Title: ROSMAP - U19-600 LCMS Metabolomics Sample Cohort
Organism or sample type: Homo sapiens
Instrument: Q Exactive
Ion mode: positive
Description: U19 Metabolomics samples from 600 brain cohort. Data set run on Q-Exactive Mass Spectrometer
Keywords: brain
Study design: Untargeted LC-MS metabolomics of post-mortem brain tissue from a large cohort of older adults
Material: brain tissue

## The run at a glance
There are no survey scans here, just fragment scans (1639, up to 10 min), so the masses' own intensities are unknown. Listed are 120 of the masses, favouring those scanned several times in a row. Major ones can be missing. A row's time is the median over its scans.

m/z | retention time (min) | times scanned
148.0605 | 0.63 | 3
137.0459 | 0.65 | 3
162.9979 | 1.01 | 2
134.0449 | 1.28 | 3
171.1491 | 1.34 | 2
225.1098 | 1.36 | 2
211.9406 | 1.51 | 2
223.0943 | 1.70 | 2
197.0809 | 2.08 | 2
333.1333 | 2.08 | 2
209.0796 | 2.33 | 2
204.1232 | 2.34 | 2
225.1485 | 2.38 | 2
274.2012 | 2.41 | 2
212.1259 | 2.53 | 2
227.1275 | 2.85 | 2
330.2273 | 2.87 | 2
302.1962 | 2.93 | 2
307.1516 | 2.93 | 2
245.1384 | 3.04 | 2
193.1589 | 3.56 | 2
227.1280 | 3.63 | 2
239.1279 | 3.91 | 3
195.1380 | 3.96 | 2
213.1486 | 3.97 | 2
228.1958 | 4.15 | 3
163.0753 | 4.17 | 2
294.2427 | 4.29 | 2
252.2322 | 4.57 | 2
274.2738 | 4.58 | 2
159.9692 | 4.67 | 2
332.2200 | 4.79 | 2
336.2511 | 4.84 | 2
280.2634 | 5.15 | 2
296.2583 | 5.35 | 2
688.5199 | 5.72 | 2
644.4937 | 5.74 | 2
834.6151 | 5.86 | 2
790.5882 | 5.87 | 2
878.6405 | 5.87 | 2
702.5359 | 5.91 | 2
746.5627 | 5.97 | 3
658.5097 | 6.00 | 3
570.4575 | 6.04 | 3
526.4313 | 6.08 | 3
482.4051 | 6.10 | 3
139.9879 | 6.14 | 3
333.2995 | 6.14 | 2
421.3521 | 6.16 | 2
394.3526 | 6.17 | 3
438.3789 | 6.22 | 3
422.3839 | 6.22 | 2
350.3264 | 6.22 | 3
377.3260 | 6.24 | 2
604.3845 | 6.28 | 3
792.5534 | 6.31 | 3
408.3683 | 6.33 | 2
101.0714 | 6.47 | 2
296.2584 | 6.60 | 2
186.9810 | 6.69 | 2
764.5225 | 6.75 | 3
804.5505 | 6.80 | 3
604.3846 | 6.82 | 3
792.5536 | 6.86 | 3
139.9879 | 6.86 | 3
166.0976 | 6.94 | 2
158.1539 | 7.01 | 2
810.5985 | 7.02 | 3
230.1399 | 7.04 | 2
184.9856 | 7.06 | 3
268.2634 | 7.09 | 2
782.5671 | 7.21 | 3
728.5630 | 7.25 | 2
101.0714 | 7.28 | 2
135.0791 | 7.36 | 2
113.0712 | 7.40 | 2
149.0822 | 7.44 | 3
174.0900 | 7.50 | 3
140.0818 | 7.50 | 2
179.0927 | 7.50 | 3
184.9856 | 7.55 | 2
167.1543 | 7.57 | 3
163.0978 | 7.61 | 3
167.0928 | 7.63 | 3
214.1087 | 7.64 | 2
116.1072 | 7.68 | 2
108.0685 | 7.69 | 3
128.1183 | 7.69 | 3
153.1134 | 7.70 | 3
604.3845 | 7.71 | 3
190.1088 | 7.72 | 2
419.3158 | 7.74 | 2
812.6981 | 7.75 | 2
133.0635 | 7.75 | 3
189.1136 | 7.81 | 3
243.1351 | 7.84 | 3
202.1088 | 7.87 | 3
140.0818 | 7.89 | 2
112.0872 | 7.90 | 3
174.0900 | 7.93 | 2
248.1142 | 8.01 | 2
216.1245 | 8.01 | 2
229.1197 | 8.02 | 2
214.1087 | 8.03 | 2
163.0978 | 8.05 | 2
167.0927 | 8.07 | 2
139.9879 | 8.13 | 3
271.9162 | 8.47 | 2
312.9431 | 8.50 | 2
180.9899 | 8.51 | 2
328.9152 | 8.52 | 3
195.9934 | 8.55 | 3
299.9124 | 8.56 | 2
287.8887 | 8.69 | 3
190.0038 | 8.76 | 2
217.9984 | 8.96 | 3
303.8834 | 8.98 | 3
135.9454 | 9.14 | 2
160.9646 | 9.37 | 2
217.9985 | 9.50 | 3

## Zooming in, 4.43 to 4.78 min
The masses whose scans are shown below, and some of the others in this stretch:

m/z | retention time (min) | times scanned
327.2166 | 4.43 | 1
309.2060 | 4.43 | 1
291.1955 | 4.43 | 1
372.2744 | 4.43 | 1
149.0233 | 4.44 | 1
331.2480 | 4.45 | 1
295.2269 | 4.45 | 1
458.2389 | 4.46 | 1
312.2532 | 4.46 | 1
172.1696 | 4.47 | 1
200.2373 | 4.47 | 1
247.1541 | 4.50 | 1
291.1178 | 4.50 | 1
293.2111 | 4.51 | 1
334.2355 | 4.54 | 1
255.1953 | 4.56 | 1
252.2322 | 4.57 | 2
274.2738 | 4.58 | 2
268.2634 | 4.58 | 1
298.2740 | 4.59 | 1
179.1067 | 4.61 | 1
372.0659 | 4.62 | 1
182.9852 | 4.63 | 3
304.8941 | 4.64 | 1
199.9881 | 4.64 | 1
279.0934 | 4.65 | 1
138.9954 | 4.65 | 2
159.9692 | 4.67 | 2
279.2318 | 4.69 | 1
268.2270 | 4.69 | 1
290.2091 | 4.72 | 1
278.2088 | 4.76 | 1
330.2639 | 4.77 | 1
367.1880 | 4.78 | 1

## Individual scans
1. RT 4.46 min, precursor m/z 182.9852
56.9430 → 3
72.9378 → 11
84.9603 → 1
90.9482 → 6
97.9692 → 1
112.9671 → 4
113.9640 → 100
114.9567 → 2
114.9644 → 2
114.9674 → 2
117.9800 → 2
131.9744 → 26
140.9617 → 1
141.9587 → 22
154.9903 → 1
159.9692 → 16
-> Reads as inorganic or metal-containing ion. Estimated probability 0.80.

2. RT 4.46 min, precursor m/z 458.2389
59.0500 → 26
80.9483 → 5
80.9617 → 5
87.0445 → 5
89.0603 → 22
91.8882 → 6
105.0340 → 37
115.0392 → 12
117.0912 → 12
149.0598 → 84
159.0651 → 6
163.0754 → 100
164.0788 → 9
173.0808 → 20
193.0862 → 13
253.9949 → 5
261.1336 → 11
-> Ion C22H36NO9+, likely [M+NH4]+ of C22H32O9; structure open. Estimated probability 0.95. Class: Benzene and substituted derivatives.
Peak formulas, by exact mass:
m/z 59.0500 C3H7O+
m/z 87.0445 C4H7O2+
m/z 89.0603 C4H9O2+
m/z 105.0340 C7H5O+
m/z 115.0392 C5H7O3+
m/z 117.0912 C6H13O2+
m/z 149.0598 C9H9O2+
m/z 159.0651 C7H11O4+
m/z 163.0754 C10H11O2+
m/z 173.0808 C8H13O4+
m/z 193.0862 C11H13O3+
m/z 261.1336 C12H21O6+ loss of C10H15NO3

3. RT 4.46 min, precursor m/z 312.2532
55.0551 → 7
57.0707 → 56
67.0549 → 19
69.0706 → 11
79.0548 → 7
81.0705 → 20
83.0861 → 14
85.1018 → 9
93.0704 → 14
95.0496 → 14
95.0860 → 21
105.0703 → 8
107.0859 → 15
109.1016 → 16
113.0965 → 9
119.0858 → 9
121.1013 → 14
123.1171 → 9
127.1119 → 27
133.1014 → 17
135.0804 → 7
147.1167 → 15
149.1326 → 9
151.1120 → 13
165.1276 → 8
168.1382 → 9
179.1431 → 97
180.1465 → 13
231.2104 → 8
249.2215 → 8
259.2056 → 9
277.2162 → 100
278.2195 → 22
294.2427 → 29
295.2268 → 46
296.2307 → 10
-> Ion formula C18H34NO3+; adduct and structure open. Estimated probability 1.00.
Peak formulas, by exact mass:
m/z 55.0551 C4H7+
m/z 57.0707 C4H9+
m/z 67.0549 C5H7+
m/z 69.0706 C5H9+
m/z 79.0548 C6H7+
m/z 81.0705 C6H9+
m/z 83.0861 C6H11+
m/z 85.1018 C6H13+
m/z 93.0704 C7H9+
m/z 95.0496 C6H7O+
m/z 95.0860 C7H11+
m/z 105.0703 C8H9+
m/z 107.0859 C8H11+
m/z 109.1016 C8H13+
m/z 113.0965 C7H13O+ loss of C11H21NO2
m/z 119.0858 C9H11+
m/z 121.1013 C9H13+ loss of C9H21NO3
m/z 123.1171 C9H15+ loss of C9H19NO3
m/z 127.1119 C8H15O+ loss of C10H19NO2
m/z 133.1014 C10H13+
m/z 135.0804 C9H11O+
m/z 147.1167 C11H15+
m/z 149.1326 C11H17+ loss of C7H17NO3
m/z 151.1120 C10H15O+ loss of C8H19NO2
m/z 165.1276 C11H17O+ loss of C7H17NO2
m/z 168.1382 C10H18NO+ loss of C8H16O2
m/z 179.1431 C12H19O+ loss of C6H15NO2
m/z 231.2104 C17H27+
m/z 249.2215 C17H29O+ loss of CH5NO2
m/z 259.2056 C18H27O+ loss of 2 H2O + NH3
m/z 277.2162 C18H29O2+ loss of H2O + NH3
m/z 294.2427 C18H32NO2+ loss of H2O
m/z 295.2268 C18H31O3+ loss of NH3

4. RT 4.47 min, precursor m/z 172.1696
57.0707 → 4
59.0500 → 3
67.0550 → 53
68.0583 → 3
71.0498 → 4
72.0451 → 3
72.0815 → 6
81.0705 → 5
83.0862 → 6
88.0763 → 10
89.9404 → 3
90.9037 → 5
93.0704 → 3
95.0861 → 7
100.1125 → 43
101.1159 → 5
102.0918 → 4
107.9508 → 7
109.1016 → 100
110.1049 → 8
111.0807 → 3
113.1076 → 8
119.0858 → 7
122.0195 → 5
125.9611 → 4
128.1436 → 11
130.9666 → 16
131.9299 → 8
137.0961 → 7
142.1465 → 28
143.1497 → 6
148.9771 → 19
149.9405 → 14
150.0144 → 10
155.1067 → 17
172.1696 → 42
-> Ion C10H22NO+, likely [M+H]+ of C10H21NO; structure open. Estimated probability 0.81.
Peak formulas, by exact mass:
m/z 67.0550 C5H7+
m/z 71.0498 C4H7O+ loss of C6H15N
m/z 72.0815 C4H10N+ loss of C6H12O
m/z 81.0705 C6H9+
m/z 83.0862 C6H11+ loss of C4H11NO
m/z 88.0763 C4H10NO+ loss of C6H12
m/z 95.0861 C7H11+
m/z 100.1125 C6H14N+ loss of C4H8O
m/z 109.1016 C8H13+
m/z 128.1436 C8H18N+ loss of C2H4O
m/z 172.1696 precursor

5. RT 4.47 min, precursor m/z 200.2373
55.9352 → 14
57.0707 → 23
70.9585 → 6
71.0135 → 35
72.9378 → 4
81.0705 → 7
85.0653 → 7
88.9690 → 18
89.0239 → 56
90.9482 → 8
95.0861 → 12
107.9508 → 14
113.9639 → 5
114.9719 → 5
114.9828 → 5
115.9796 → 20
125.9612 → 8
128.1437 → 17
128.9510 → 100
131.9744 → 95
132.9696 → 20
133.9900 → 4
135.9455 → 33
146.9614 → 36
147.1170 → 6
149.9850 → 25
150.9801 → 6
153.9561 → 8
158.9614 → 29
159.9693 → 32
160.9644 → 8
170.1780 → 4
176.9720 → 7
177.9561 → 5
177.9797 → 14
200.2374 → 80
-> Ion C13H30N+, likely [M+NH4]+ of C13H26; structure open. Much of the strong signal is not assigned to this ion.

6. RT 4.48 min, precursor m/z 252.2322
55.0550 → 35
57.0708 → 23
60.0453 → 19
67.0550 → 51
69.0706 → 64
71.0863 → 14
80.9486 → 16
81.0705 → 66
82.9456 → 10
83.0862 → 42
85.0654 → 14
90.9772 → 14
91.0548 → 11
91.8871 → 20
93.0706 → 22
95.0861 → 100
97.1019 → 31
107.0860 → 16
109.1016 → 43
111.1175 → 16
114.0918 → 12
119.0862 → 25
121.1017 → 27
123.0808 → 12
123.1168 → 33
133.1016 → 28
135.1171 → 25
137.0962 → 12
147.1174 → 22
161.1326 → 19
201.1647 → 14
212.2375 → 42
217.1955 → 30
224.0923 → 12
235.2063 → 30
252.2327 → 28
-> A weak lead: FA 16:2 amide, C16H29NO, [M+H]+. Estimated probability 0.53.
Peak formulas, by exact mass:
m/z 55.0550 C4H7+ loss of C12H23NO
m/z 57.0708 C4H9+ loss of C12H21NO
m/z 60.0453 C2H6NO+ loss of C14H24
m/z 67.0550 C5H7+ loss of C11H23NO
m/z 69.0706 C5H9+ loss of C11H21NO
m/z 71.0863 C5H11+ loss of C11H19NO
m/z 81.0705 C6H9+ loss of C10H21NO
m/z 83.0862 C6H11+ loss of C10H19NO
m/z 85.0654 C5H9O+ loss of C11H21N
m/z 91.0548 C7H7+
m/z 93.0706 C7H9+ loss of C9H21NO
m/z 95.0861 C7H11+ loss of C9H19NO
m/z 97.1019 C7H13+ loss of C9H17NO
m/z 107.0860 C8H11+ loss of C8H19NO
m/z 109.1016 C8H13+ loss of C8H17NO
m/z 111.1175 C8H15+ loss of C8H15NO
m/z 114.0918 C6H12NO+ loss of C10H18
m/z 119.0862 C9H11+
m/z 121.1017 C9H13+ loss of C7H17NO
m/z 123.0808 C8H11O+ loss of C8H19N
m/z 123.1168 C9H15+ loss of C7H15NO
m/z 133.1016 C10H13+
m/z 135.1171 C10H15+ loss of C6H15NO
m/z 137.0962 C9H13O+ loss of C7H17N
m/z 217.1955 C16H25+ loss of H2O + NH3
m/z 235.2063 C16H27O+ loss of NH3
m/z 252.2327 precursor

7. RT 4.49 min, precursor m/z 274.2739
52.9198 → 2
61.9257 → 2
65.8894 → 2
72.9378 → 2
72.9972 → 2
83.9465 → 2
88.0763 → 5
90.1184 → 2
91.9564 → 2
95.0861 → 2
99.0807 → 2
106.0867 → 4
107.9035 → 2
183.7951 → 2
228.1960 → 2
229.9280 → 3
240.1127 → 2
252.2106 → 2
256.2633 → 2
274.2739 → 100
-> Ion formula C16H36NO2+; adduct and structure open.

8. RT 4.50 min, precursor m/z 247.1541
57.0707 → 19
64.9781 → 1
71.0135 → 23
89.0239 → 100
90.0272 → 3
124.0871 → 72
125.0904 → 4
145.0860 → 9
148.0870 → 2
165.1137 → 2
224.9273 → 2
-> [M+H]+ of C12H22O5; best candidate, uncertain: dibutyl (s)-malate, CCCCOC(=O)CC(O)C(=O)OCCCC. Estimated probability 0.67. Class: Hydroxy acids and derivatives.
Peak formulas, by exact mass:
m/z 57.0707 C4H9+ loss of C8H14O5
m/z 71.0135 C3H3O2+ loss of C9H20O3
m/z 89.0239 C3H5O3+ loss of C9H18O2
m/z 145.0860 C7H13O3+ loss of C5H10O2
Ranked candidates for C12H22O5 [M+H]+:
dibutyl (s)-malate, CCCCOC(=O)CC(O)C(=O)OCCCC, p=0.67
not listed, p=0.33

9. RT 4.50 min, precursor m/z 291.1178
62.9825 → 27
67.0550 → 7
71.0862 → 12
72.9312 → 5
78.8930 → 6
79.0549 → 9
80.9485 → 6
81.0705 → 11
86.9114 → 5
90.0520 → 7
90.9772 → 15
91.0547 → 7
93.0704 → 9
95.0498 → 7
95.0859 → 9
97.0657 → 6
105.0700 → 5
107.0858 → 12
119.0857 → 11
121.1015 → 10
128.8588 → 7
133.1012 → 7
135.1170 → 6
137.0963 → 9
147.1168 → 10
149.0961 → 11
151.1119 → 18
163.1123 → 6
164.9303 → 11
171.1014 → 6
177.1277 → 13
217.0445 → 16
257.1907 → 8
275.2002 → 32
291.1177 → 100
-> Elutes with scan 8, and together they fit one molecule, C12H22O5, as [M+H]+ there and [M+2Na-H]+ here. Going by this scan only: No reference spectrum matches. Formula: undetermined. Small ions: 163.1123 C11H15O+, 151.1119 C10H15O+, 149.0961 C10H13O+, 147.1168 C11H15+, 137.0963 C9H13O+, 135.1170 C10H15+, 133.1012 C10H13+, 121.1015 C9H13+, 119.0857 C9H11+, 107.0858 C8H11+, 105.0700 C8H9+, 95.0859 C7H11+, 95.0498 C6H7O+, 93.0704 C7H9+, 91.0547 C7H7+, 81.0705 C6H9+. Often a marker: 91.0547 (benzyl or tropylium); isomers are possible.

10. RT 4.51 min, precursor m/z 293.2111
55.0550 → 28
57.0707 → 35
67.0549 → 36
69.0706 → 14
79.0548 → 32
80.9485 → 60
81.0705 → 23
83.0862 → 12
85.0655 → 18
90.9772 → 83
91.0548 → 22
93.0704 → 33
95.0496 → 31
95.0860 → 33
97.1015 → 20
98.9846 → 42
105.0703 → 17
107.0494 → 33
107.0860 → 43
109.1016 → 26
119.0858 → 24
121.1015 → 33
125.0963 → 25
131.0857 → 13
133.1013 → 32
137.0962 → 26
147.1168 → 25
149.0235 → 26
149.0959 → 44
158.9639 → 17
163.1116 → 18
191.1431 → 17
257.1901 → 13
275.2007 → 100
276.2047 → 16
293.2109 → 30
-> Ion C18H29O3+, likely [M+H]+ of C18H28O3; structure open. Estimated probability 0.84.
Peak formulas, by exact mass:
m/z 55.0550 C4H7+
m/z 57.0707 C4H9+
m/z 67.0549 C5H7+
m/z 69.0706 C5H9+
m/z 79.0548 C6H7+
m/z 81.0705 C6H9+
m/z 83.0862 C6H11+
m/z 85.0655 C5H9O+
m/z 91.0548 C7H7+
m/z 93.0704 C7H9+
m/z 95.0496 C6H7O+ loss of C12H22O2
m/z 95.0860 C7H11+ loss of C11H18O3
m/z 97.1015 C7H13+ loss of C11H16O3
m/z 105.0703 C8H9+ loss of C10H20O3
m/z 107.0494 C7H7O+ loss of C11H22O2
m/z 107.0860 C8H11+ loss of C10H18O3
m/z 109.1016 C8H13+ loss of C10H16O3
m/z 119.0858 C9H11+ loss of C9H18O3
m/z 121.1015 C9H13+ loss of C9H16O3
m/z 125.0963 C8H13O+ loss of C10H16O2
m/z 131.0857 C10H11+ loss of C8H18O3
m/z 133.1013 C10H13+ loss of C8H16O3
m/z 137.0962 C9H13O+ loss of C9H16O2
m/z 147.1168 C11H15+ loss of C7H14O3
m/z 149.0959 C10H13O+ loss of C8H16O2
m/z 163.1116 C11H15O+ loss of C7H14O2
m/z 191.1431 C13H19O+ loss of C5H10O2
m/z 257.1901 C18H25O+ loss of 2 H2O
m/z 275.2007 C18H27O2+ loss of H2O
m/z 293.2109 precursor

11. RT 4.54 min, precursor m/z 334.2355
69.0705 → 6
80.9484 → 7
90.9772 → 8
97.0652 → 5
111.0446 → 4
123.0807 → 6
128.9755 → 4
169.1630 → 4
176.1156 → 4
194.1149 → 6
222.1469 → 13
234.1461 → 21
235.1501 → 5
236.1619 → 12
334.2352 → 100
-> Tentative composition C18H33NNaO3+. A better scan would help confirm this. Estimated probability 0.72.
Peak formulas, by exact mass:
m/z 69.0705 C5H9+
m/z 97.0652 C6H9O+
m/z 111.0446 C6H7O2+
m/z 123.0807 C8H11O+
m/z 194.1149 C9H17NNaO2+ loss of C9H16O
m/z 222.1469 C11H21NNaO2+ loss of C7H12O
m/z 234.1461 C12H21NNaO2+ loss of C6H12O
m/z 236.1619 C12H23NNaO2+ loss of C6H10O
m/z 334.2352 precursor

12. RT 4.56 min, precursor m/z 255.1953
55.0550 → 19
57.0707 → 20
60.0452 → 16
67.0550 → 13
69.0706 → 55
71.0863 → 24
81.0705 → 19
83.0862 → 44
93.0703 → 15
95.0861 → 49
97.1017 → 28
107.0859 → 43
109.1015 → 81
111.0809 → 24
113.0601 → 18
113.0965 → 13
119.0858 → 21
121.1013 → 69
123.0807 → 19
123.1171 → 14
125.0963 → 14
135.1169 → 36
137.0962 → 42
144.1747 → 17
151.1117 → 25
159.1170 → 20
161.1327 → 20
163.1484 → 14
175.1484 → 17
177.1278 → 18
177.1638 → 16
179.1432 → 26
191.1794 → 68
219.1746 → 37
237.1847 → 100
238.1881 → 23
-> Ion C15H27O3+, likely [M+H]+ of C15H26O3; structure open. Estimated probability 0.86.
Peak formulas, by exact mass:
m/z 55.0550 C4H7+
m/z 57.0707 C4H9+ loss of C11H18O3
m/z 67.0550 C5H7+ loss of C10H20O3
m/z 69.0706 C5H9+ loss of C10H18O3
m/z 71.0863 C5H11+ loss of C10H16O3
m/z 81.0705 C6H9+ loss of C9H18O3
m/z 83.0862 C6H11+ loss of C9H16O3
m/z 93.0703 C7H9+ loss of C8H18O3
m/z 95.0861 C7H11+ loss of C8H16O3
m/z 97.1017 C7H13+ loss of C8H14O3
m/z 107.0859 C8H11+ loss of C7H16O3
m/z 109.1015 C8H13+ loss of C7H14O3
m/z 111.0809 C7H11O+ loss of C8H16O2
m/z 113.0601 C6H9O2+ loss of C9H18O
m/z 113.0965 C7H13O+ loss of C8H14O2
m/z 119.0858 C9H11+
m/z 121.1013 C9H13+ loss of C6H14O3
m/z 123.0807 C8H11O+ loss of C7H16O2
m/z 123.1171 C9H15+ loss of C6H12O3
m/z 125.0963 C8H13O+ loss of C7H14O2
m/z 135.1169 C10H15+ loss of C5H12O3
m/z 137.0962 C9H13O+ loss of C6H14O2
m/z 151.1117 C10H15O+ loss of C5H12O2
m/z 159.1170 C12H15+
m/z 161.1327 C12H17+
m/z 163.1484 C12H19+ loss of C3H8O3
m/z 175.1484 C13H19+
m/z 177.1278 C12H17O+
m/z 177.1638 C13H21+ loss of C2H6O3
m/z 179.1432 C12H19O+ loss of C3H8O2
m/z 191.1794 C14H23+ loss of CH2O2 + H2O
m/z 219.1746 C15H23O+ loss of 2 H2O
m/z 237.1847 C15H25O2+ loss of H2O

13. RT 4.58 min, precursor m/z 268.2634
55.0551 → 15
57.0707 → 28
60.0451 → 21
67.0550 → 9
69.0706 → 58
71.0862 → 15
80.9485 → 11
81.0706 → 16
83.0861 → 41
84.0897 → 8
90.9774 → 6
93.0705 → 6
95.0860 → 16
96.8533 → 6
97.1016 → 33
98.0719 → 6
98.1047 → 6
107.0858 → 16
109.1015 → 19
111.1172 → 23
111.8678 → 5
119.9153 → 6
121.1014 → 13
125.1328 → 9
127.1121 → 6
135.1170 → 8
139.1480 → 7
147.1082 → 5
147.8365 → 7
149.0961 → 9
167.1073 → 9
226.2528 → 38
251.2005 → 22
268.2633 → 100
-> Ion formula C17H34NO+; adduct and structure open. Estimated probability 1.00.
Peak formulas, by exact mass:
m/z 55.0551 C4H7+
m/z 57.0707 C4H9+
m/z 60.0451 C2H6NO+
m/z 67.0550 C5H7+
m/z 69.0706 C5H9+ loss of C12H25NO
m/z 71.0862 C5H11+ loss of C12H23NO
m/z 81.0706 C6H9+ loss of C11H25NO
m/z 83.0861 C6H11+ loss of C11H23NO
m/z 93.0705 C7H9+
m/z 95.0860 C7H11+ loss of C10H23NO
m/z 97.1016 C7H13+ loss of C10H21NO
m/z 107.0858 C8H11+
m/z 109.1015 C8H13+ loss of C9H21NO
m/z 111.1172 C8H15+ loss of C9H19NO
m/z 121.1014 C9H13+
m/z 125.1328 C9H17+ loss of C8H17NO
m/z 127.1121 C8H15O+ loss of C9H19N
m/z 135.1170 C10H15+
m/z 139.1480 C10H19+ loss of C7H15NO
m/z 226.2528 C15H32N+ loss of C2H2O
m/z 268.2633 precursor
Ranked candidates for C17H33NO [M+H]+:
N-[(E)-pentadec-2-enyl]acetamide, CCCCCCCCCCCCC=CCNC(C)=O, p=0.10
not listed, p=0.90

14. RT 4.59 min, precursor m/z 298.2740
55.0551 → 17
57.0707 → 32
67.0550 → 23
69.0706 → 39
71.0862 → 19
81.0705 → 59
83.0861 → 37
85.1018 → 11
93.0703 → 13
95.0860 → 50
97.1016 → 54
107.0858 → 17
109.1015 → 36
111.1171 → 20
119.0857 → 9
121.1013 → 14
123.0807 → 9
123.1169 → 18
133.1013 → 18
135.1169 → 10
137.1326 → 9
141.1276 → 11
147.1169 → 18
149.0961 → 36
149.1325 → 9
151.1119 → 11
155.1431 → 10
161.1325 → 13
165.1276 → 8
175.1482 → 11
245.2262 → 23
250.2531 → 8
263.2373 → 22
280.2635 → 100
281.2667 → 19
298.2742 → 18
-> Ion C18H36NO2+, likely [M+H]+ of C18H35NO2; structure open. Estimated probability 0.84.
Peak formulas, by exact mass:
m/z 55.0551 C4H7+
m/z 57.0707 C4H9+
m/z 67.0550 C5H7+
m/z 69.0706 C5H9+
m/z 71.0862 C5H11+
m/z 81.0705 C6H9+
m/z 83.0861 C6H11+
m/z 85.1018 C6H13+
m/z 93.0703 C7H9+
m/z 95.0860 C7H11+
m/z 97.1016 C7H13+
m/z 107.0858 C8H11+
m/z 109.1015 C8H13+ loss of C10H23NO2
m/z 111.1171 C8H15+ loss of C10H21NO2
m/z 119.0857 C9H11+
m/z 121.1013 C9H13+
m/z 123.0807 C8H11O+
m/z 123.1169 C9H15+ loss of C9H21NO2
m/z 133.1013 C10H13+
m/z 135.1169 C10H15+
m/z 137.1326 C10H17+ loss of C8H19NO2
m/z 141.1276 C9H17O+ loss of C9H19NO
m/z 147.1169 C11H15+
m/z 149.0961 C10H13O+
m/z 149.1325 C11H17+
m/z 151.1119 C10H15O+
m/z 155.1431 C10H19O+ loss of C8H17NO
m/z 161.1325 C12H17+
m/z 245.2262 C18H29+ loss of 2 H2O + NH3
m/z 250.2531 C17H32N+ loss of CH4O2
m/z 263.2373 C18H31O+ loss of H2O + NH3
m/z 280.2635 C18H34NO+ loss of H2O
m/z 298.2742 precursor
Ranked candidates for C18H35NO2 [M+H]+:
12-aminooctadec-9-enoic acid, CCCCCCC(N)CC=CCCCCCCCC(=O)O, p=0.05
9-aminooctadec-9-enoic acid, CCCCCCCCC=C(N)CCCCCCCC(=O)O, p=0.04
10-aminooctadec-9-enoic acid, CCCCCCCCC(N)=CCCCCCCCC(=O)O, p=0.03
not listed, p=0.88

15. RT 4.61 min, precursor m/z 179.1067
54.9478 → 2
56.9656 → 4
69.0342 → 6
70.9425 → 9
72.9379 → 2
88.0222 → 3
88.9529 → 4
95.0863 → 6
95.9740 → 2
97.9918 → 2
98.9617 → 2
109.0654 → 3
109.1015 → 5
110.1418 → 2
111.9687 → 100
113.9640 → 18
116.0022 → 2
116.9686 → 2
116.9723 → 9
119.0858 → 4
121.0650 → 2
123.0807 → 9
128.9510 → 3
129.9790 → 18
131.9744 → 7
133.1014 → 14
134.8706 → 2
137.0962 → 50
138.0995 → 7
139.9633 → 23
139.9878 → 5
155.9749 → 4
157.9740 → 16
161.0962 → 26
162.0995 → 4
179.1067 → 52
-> Ion C11H15O2+, likely [M+H]+ of C11H14O2; structure open. Much of the strong signal is not assigned to this ion.

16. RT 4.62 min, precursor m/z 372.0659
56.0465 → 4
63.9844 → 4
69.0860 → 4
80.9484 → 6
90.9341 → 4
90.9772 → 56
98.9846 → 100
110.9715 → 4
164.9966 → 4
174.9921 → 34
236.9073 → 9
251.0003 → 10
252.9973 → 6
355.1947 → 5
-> Reads as inorganic or metal-containing ion. A better scan would help confirm this. Estimated probability 0.78.

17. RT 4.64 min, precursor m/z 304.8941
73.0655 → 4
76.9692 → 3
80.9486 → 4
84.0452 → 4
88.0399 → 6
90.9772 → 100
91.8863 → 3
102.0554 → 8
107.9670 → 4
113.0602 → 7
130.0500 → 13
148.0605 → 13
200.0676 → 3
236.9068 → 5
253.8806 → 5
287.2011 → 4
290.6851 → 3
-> Reads as inorganic or metal-containing ion. A better scan would help confirm this. Estimated probability 0.78.

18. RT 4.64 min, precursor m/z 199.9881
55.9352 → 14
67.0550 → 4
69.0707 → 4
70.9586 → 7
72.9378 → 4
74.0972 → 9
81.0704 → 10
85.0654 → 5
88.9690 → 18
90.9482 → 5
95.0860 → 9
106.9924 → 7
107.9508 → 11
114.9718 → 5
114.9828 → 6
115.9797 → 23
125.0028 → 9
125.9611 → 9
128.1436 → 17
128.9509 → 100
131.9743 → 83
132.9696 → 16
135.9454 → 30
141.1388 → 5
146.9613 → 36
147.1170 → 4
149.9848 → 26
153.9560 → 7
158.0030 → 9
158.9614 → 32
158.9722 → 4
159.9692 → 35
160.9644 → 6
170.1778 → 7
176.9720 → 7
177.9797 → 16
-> Reads as inorganic or metal-containing ion. Estimated probability 0.80.

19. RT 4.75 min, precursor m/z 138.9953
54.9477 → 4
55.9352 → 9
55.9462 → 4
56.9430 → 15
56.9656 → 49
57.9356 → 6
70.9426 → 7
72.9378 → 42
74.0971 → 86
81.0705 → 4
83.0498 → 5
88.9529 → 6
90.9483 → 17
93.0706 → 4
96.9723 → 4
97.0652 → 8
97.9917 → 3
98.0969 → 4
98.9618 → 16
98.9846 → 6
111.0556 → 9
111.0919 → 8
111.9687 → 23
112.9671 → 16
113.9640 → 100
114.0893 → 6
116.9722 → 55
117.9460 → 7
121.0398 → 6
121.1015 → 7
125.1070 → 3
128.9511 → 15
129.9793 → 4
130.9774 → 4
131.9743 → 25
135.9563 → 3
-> Reads as inorganic or metal-containing ion. Estimated probability 0.80.

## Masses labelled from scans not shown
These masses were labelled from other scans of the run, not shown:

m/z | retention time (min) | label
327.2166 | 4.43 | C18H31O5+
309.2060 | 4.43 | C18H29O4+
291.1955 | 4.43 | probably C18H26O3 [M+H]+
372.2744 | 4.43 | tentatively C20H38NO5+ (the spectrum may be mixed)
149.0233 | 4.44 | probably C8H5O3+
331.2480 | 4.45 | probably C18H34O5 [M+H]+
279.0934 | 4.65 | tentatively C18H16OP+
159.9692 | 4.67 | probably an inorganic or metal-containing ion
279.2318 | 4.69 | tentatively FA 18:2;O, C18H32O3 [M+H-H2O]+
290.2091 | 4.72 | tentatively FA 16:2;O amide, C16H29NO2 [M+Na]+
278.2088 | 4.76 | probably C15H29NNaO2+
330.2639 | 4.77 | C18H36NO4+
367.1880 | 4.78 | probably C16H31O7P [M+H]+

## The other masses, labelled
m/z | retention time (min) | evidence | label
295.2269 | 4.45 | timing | probably [M+H-2H2O]+ of the molecule that gives 331.2480 (C18H34O5)
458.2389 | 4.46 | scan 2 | probably C22H32O9 [M+NH4]+
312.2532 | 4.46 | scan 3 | C18H34NO3+
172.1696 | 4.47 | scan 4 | probably C10H21NO [M+H]+
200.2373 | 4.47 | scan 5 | probably C13H26 [M+NH4]+ (the spectrum may be mixed)
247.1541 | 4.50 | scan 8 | tentatively dibutyl (s)-malate, C12H22O5 [M+H]+, usually a lab contaminant
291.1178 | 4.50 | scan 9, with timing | probably [M+2Na-H]+ of the molecule that gives 247.1541 (tentatively dibutyl (s)-malate), usually a lab contaminant
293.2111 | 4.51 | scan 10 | probably C18H28O3 [M+H]+
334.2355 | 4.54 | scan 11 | tentatively C18H33NNaO3+
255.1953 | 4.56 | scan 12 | probably C15H26O3 [M+H]+
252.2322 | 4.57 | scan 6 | tentatively FA 16:2 amide, C16H29NO [M+H]+
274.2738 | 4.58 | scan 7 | probably C16H36NO2+
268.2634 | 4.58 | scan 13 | C17H34NO+
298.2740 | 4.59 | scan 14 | probably C18H35NO2 [M+H]+
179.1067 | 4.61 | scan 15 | probably C11H14O2 [M+H]+ (the spectrum may be mixed)
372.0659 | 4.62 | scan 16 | probably an inorganic or metal-containing ion
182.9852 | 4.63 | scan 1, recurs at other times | probably an inorganic or metal-containing ion (perhaps background, or a peak's tail)
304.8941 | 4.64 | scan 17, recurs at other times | probably an inorganic or metal-containing ion (perhaps background, or a peak's tail)
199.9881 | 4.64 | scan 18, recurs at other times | probably an inorganic or metal-containing ion (perhaps background, or a peak's tail)
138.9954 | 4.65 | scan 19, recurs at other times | probably an inorganic or metal-containing ion (perhaps background, or a peak's tail)
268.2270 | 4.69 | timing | probably [M+H]+ of the molecule that gives 290.2091 (tentatively FA 16:2;O amide)

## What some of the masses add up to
- At 4.45 min, 2 masses probably come from one molecule, C18H34O5: 331.2480 [M+H]+ and 295.2269 [M+H-2H2O]+.
- At 4.50 min, 2 masses probably come from one molecule, tentatively dibutyl (s)-malate (C12H22O5), usually a lab contaminant: 247.1541 [M+H]+ and 291.1178 [M+2Na-H]+.
- At 4.72 min, 2 masses probably come from one molecule, tentatively FA 16:2;O amide (C16H29NO2): 290.2091 [M+Na]+ and 268.2270 [M+H]+.